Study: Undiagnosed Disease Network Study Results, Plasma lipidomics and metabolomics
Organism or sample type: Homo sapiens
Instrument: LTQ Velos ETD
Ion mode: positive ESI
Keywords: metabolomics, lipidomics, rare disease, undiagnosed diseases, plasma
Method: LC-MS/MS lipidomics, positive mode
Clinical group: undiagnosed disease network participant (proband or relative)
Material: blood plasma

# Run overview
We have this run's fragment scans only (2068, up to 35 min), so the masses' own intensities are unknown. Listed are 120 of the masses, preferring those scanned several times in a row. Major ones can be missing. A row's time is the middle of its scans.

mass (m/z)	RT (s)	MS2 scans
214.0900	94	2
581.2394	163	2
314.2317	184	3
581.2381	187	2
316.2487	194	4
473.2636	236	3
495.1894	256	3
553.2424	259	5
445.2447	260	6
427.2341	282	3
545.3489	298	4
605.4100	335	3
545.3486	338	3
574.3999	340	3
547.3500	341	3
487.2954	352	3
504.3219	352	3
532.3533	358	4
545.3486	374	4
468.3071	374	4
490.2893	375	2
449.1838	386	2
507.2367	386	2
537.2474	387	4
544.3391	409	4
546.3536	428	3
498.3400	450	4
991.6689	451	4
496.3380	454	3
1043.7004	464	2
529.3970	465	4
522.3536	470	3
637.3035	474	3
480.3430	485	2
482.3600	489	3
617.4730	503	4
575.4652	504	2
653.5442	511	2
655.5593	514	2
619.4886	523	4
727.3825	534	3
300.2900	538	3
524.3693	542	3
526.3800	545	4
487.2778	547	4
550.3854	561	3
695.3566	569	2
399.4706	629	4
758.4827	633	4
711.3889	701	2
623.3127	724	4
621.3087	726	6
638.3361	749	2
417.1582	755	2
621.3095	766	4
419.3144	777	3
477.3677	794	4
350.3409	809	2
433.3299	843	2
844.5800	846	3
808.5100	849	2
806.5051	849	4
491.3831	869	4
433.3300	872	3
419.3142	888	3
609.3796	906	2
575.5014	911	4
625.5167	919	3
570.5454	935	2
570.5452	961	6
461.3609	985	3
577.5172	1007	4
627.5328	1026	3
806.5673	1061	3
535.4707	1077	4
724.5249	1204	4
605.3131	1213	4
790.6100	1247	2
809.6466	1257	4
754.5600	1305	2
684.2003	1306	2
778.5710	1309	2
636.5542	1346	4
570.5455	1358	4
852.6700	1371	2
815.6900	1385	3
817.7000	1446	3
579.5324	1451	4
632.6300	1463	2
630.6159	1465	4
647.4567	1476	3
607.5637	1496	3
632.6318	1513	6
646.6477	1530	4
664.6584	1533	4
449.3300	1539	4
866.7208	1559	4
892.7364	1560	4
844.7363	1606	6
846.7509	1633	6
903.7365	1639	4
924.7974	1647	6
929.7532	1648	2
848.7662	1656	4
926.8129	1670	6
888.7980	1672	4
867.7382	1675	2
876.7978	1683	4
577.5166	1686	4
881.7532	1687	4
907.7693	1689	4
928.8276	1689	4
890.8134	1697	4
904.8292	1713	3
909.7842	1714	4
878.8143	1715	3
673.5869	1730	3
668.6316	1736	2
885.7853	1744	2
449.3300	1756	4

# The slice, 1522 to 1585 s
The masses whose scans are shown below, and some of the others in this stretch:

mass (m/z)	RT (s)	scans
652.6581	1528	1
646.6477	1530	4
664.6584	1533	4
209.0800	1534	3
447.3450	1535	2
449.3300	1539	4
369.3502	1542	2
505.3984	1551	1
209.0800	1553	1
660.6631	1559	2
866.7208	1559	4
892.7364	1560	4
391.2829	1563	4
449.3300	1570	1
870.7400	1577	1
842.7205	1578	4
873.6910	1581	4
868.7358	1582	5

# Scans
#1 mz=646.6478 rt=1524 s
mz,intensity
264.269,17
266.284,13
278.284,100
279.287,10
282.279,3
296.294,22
The ion is C43H84NO2+. Confidence 0.99. Likely class: Sphingolipids.
Annotated peaks:
- 264.269 C18H34N+
- 266.284 C18H36N+
- 278.284 C19H36N+
- 296.294 C19H38NO+

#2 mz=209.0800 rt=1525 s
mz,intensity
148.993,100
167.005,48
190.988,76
The ion is C11H13O4+. A better scan would help confirm this. Much of the strong signal is not assigned to this ion.

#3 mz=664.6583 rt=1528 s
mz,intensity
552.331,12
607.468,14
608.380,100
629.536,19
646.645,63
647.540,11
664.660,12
The ion is C43H86NO3+. A better scan would help confirm this. Much of the strong signal is not assigned to this ion.

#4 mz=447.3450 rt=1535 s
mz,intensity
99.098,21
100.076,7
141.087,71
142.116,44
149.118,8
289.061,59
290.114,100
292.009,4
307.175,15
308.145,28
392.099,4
Ion formula probably C28H47O4+. Much of the strong signal is not assigned to this ion.

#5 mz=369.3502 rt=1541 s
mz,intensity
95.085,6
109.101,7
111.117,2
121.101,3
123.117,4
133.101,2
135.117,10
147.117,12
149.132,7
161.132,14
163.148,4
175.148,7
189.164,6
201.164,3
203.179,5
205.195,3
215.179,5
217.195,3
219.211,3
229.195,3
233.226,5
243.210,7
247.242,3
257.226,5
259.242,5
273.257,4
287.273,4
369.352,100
The ion is C27H45+. Confidence 1.00. Likely class: Steroids and steroid derivatives.
Annotated peaks:
- 95.085 C7H11+
- 109.101 C8H13+
- 111.117 C8H15+
- 121.101 C9H13+
- 123.117 C9H15+
- 133.101 C10H13+
- 135.117 C10H15+
- 147.117 C11H15+
- 149.132 C11H17+
- 161.132 C12H17+
- 163.148 C12H19+
- 175.148 C13H19+
- 189.164 C14H21+
- 201.164 C15H21+
- 203.179 C15H23+
- 205.195 C15H25+
- 215.179 C16H23+
- 217.195 C16H25+
- 219.211 C16H27+
- 229.195 C17H25+
- 233.226 C17H29+
- 243.210 C18H27+
- 247.242 C18H31+
- 257.226 C19H29+
- 259.242 C19H31+
- 273.257 C20H33+ (loss of C7H12)
- 287.273 C21H35+ (loss of C6H10)
- 369.352 C27H45+ (precursor)

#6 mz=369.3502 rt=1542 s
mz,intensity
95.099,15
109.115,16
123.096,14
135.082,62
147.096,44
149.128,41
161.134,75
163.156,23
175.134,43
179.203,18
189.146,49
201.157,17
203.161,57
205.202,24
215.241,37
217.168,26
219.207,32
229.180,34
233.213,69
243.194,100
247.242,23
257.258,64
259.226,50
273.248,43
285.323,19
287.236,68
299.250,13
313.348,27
The ion is C27H45+. A better scan would help confirm this. Much of the strong signal is not assigned to this ion.

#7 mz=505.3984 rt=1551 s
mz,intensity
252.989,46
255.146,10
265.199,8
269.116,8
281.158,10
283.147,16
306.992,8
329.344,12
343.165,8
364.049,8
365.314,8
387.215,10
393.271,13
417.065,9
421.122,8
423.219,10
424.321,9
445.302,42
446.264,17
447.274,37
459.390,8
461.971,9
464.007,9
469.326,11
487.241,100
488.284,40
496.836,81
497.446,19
Likely siloxane background ion. A better scan would help confirm this. Confidence 0.93.

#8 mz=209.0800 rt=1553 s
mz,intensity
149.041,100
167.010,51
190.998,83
Likely siloxane background ion. Confidence 0.95.

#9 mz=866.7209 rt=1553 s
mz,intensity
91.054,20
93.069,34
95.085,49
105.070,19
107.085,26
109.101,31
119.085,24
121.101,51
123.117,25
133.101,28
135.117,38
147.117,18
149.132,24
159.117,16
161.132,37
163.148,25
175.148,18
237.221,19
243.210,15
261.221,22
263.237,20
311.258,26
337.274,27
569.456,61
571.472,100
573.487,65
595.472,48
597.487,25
triacylglycerol; TG 52:7; C55H92O6; [M+NH4]+.
Annotated peaks:
- 91.054 C7H7+
- 93.069 C7H9+
- 95.085 C7H11+
- 105.070 C8H9+
- 107.085 C8H11+
- 109.101 C8H13+
- 119.085 C9H11+
- 121.101 C9H13+
- 123.117 C9H15+
- 133.101 C10H13+
- 135.117 C10H15+
- 147.117 C11H15+
- 149.132 C11H17+
- 159.117 C12H15+
- 161.132 C12H17+
- 163.148 C12H19+
- 175.148 C13H19+
- 237.221 C16H29O+
- 243.210 C18H27+
- 261.221 C18H29O+
- 263.237 C18H31O+
- 311.258 C19H35O3+
- 337.274 C21H37O3+
- 569.456 C37H61O4+
- 571.472 C37H63O4+
- 573.487 C37H65O4+
- 595.472 C39H63O4+
- 597.487 C39H65O4+

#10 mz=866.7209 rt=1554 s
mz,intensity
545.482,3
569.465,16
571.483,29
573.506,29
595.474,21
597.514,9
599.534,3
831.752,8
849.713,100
triacylglycerol; TG 52:7; C55H92O6; [M+NH4]+. Only the total of carbons and double bonds is known.
Annotated peaks:
- 573.506 C34H69O6+

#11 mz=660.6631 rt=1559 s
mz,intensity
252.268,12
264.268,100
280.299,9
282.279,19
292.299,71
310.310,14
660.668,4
Lipid: Cer 44:1;O2 (C44H87NO3, [M+H-H2O]+).
Annotated peaks:
- 252.268 C17H34N+
- 264.268 C18H34N+
- 280.299 C19H38N+
- 282.279 C18H36NO+
- 292.299 C20H38N+
- 310.310 C20H40NO+
- 660.668 C44H86NO2+ (precursor)

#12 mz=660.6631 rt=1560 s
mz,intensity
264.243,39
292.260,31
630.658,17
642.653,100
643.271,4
Ion formula probably C44H86NO2+. Confidence 0.78.
Annotated peaks:
- 642.653 C44H84NO+ (loss of H2O)

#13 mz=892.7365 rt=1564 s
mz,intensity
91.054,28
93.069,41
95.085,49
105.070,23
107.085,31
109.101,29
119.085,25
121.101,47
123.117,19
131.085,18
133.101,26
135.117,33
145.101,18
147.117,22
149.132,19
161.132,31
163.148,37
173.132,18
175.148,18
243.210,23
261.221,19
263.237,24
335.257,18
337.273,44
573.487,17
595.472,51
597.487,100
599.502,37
triacylglycerol; TG 54:8; C57H94O6; [M+NH4]+.
Annotated peaks:
- 91.054 C7H7+
- 93.069 C7H9+
- 95.085 C7H11+
- 105.070 C8H9+
- 107.085 C8H11+
- 109.101 C8H13+
- 119.085 C9H11+
- 121.101 C9H13+
- 123.117 C9H15+
- 131.085 C10H11+
- 133.101 C10H13+
- 135.117 C10H15+
- 145.101 C11H13+
- 147.117 C11H15+
- 149.132 C11H17+
- 161.132 C12H17+
- 163.148 C12H19+
- 173.132 C13H17+
- 175.148 C13H19+
- 243.210 C18H27+
- 261.221 C18H29O+
- 263.237 C18H31O+
- 335.257 C21H35O3+
- 337.273 C21H37O3+
- 573.487 C37H65O4+
- 595.472 C39H63O4+
- 597.487 C39H65O4+
- 599.502 C39H67O4+

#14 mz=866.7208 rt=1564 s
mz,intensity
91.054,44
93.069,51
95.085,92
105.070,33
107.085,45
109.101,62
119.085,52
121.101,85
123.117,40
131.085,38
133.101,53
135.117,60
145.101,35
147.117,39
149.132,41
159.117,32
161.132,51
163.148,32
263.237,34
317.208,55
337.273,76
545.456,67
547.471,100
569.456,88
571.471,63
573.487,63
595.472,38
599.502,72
Lipid: TG 52:7 (C55H92O6, [M+NH4]+).
Annotated peaks:
- 91.054 C7H7+
- 93.069 C7H9+
- 95.085 C7H11+
- 105.070 C8H9+
- 107.085 C8H11+
- 109.101 C8H13+
- 119.085 C9H11+
- 121.101 C9H13+
- 123.117 C9H15+
- 131.085 C10H11+
- 133.101 C10H13+
- 135.117 C10H15+
- 145.101 C11H13+
- 147.117 C11H15+
- 149.132 C11H17+
- 159.117 C12H15+
- 161.132 C12H17+
- 163.148 C12H19+
- 263.237 C18H31O+
- 337.273 C21H37O3+
- 545.456 C35H61O4+
- 547.471 C35H63O4+
- 569.456 C37H61O4+
- 571.471 C37H63O4+
- 573.487 C37H65O4+
- 595.472 C39H63O4+
- 599.502 C39H67O4+

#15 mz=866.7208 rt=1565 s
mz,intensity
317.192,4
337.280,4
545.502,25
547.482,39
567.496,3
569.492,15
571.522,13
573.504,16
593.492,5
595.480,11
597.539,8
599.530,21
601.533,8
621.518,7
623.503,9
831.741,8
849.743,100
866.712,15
Ion formula probably C55H96NO6+.

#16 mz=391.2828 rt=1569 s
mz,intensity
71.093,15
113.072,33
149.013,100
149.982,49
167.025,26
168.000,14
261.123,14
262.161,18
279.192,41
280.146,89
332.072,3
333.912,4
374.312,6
Ion formula probably C24H39O4+. A better scan would help confirm this. Much of the strong signal is not assigned to this ion.

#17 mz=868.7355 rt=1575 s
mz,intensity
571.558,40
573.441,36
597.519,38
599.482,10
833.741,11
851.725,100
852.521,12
Ion formula probably C55H98NO6+. Much of the strong signal is not assigned to this ion.

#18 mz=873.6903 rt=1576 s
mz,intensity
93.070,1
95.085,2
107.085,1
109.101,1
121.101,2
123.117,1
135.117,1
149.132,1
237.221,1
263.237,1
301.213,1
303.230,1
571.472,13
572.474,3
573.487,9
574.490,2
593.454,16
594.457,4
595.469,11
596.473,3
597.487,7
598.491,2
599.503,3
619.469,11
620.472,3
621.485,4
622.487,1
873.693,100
Likely formula C55H94O6 ([M+Na]+, ion C55H94NaO6+). Confidence 0.98. Likely class: Glycerolipids.
Annotated peaks:
- 95.085 C7H11+
- 107.085 C8H11+
- 109.101 C8H13+
- 121.101 C9H13+
- 123.117 C9H15+
- 135.117 C10H15+
- 149.132 C11H17+
- 237.221 C16H29O+
- 263.237 C18H31O+
- 301.213 C18H30NaO2+
- 303.230 C18H32NaO2+
- 571.472 C37H63O4+
- 573.487 C37H65O4+
- 597.487 C39H65O4+
- 599.503 C39H67O4+
- 873.693 C55H94NaO6+ (precursor)

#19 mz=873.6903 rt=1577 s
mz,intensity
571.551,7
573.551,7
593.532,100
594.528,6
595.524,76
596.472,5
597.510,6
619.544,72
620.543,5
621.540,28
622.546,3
The ion is C55H94NaO6+. Confidence 0.96. Likely class: Glycerolipids. A better scan would help confirm this.
Annotated peaks:
- 595.524 C35H72NaO5+
- 619.544 C43H71O2+
- 621.540 C37H74NaO5+

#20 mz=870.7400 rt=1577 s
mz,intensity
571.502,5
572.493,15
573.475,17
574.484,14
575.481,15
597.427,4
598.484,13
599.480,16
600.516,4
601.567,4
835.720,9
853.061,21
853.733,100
Ion formula probably C55H98NO6+. What was isolated is the M+2 isotope of that ion.

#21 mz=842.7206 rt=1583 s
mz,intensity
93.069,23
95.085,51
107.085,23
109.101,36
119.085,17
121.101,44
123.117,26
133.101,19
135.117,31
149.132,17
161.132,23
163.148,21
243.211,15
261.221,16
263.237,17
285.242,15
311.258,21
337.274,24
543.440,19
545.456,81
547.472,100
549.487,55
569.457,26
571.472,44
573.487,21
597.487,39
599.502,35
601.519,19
[M+NH4]+ of TG 50:5, C53H92O6 (rule-based lipid annotation).
Annotated peaks:
- 93.069 C7H9+
- 95.085 C7H11+
- 107.085 C8H11+
- 109.101 C8H13+
- 119.085 C9H11+
- 121.101 C9H13+
- 123.117 C9H15+
- 133.101 C10H13+
- 135.117 C10H15+
- 149.132 C11H17+
- 161.132 C12H17+
- 163.148 C12H19+
- 243.211 C18H27+
- 261.221 C18H29O+
- 263.237 C18H31O+
- 285.242 C17H33O3+
- 311.258 C19H35O3+
- 337.274 C21H37O3+
- 543.440 C35H59O4+
- 545.456 C35H61O4+
- 547.472 C35H63O4+
- 549.487 C35H65O4+
- 569.457 C37H61O4+
- 571.472 C37H63O4+
- 573.487 C37H65O4+
- 597.487 C39H65O4+
- 599.502 C39H67O4+
- 601.519 C39H69O4+

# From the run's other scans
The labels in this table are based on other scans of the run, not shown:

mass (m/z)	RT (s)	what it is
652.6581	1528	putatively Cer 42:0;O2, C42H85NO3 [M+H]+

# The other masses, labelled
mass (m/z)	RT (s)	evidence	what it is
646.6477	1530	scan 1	C43H84NO2+
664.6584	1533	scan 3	probably C43H86NO3+ (the spectrum may be mixed)
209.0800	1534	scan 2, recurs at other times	probably C11H13O4+ (the spectrum may be mixed) (perhaps background, or a peak's tail)
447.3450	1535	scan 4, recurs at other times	tentatively C28H47O4+ (the spectrum may be mixed) (perhaps background, or a peak's tail)
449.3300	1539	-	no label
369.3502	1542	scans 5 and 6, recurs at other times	C27H45+ (perhaps background, or a peak's tail)
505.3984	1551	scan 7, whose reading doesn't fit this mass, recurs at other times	no label (perhaps background, or a peak's tail)
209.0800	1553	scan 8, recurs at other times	probably a siloxane background ion (perhaps background, or a peak's tail)
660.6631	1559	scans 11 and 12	Cer 44:1;O2, C44H87NO3 [M+H-H2O]+
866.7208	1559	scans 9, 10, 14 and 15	TG 52:7, C55H92O6 [M+NH4]+
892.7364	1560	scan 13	TG 54:8, C57H94O6 [M+NH4]+
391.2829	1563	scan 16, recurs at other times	tentatively C24H39O4+ (the spectrum may be mixed) (perhaps background, or a peak's tail)
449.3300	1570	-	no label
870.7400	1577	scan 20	perhaps an isotope peak of C55H98NO6+
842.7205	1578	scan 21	TG 50:5, C53H92O6 [M+NH4]+
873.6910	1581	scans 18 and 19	probably C55H94O6 [M+Na]+
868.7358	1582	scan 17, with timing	probably [M+NH4]+ of the molecule that gives 873.6910 (C55H94O6)

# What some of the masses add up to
- At 1581 s, 2 masses probably come from one molecule, C55H94O6: 873.6910 [M+Na]+ and 868.7358 [M+NH4]+.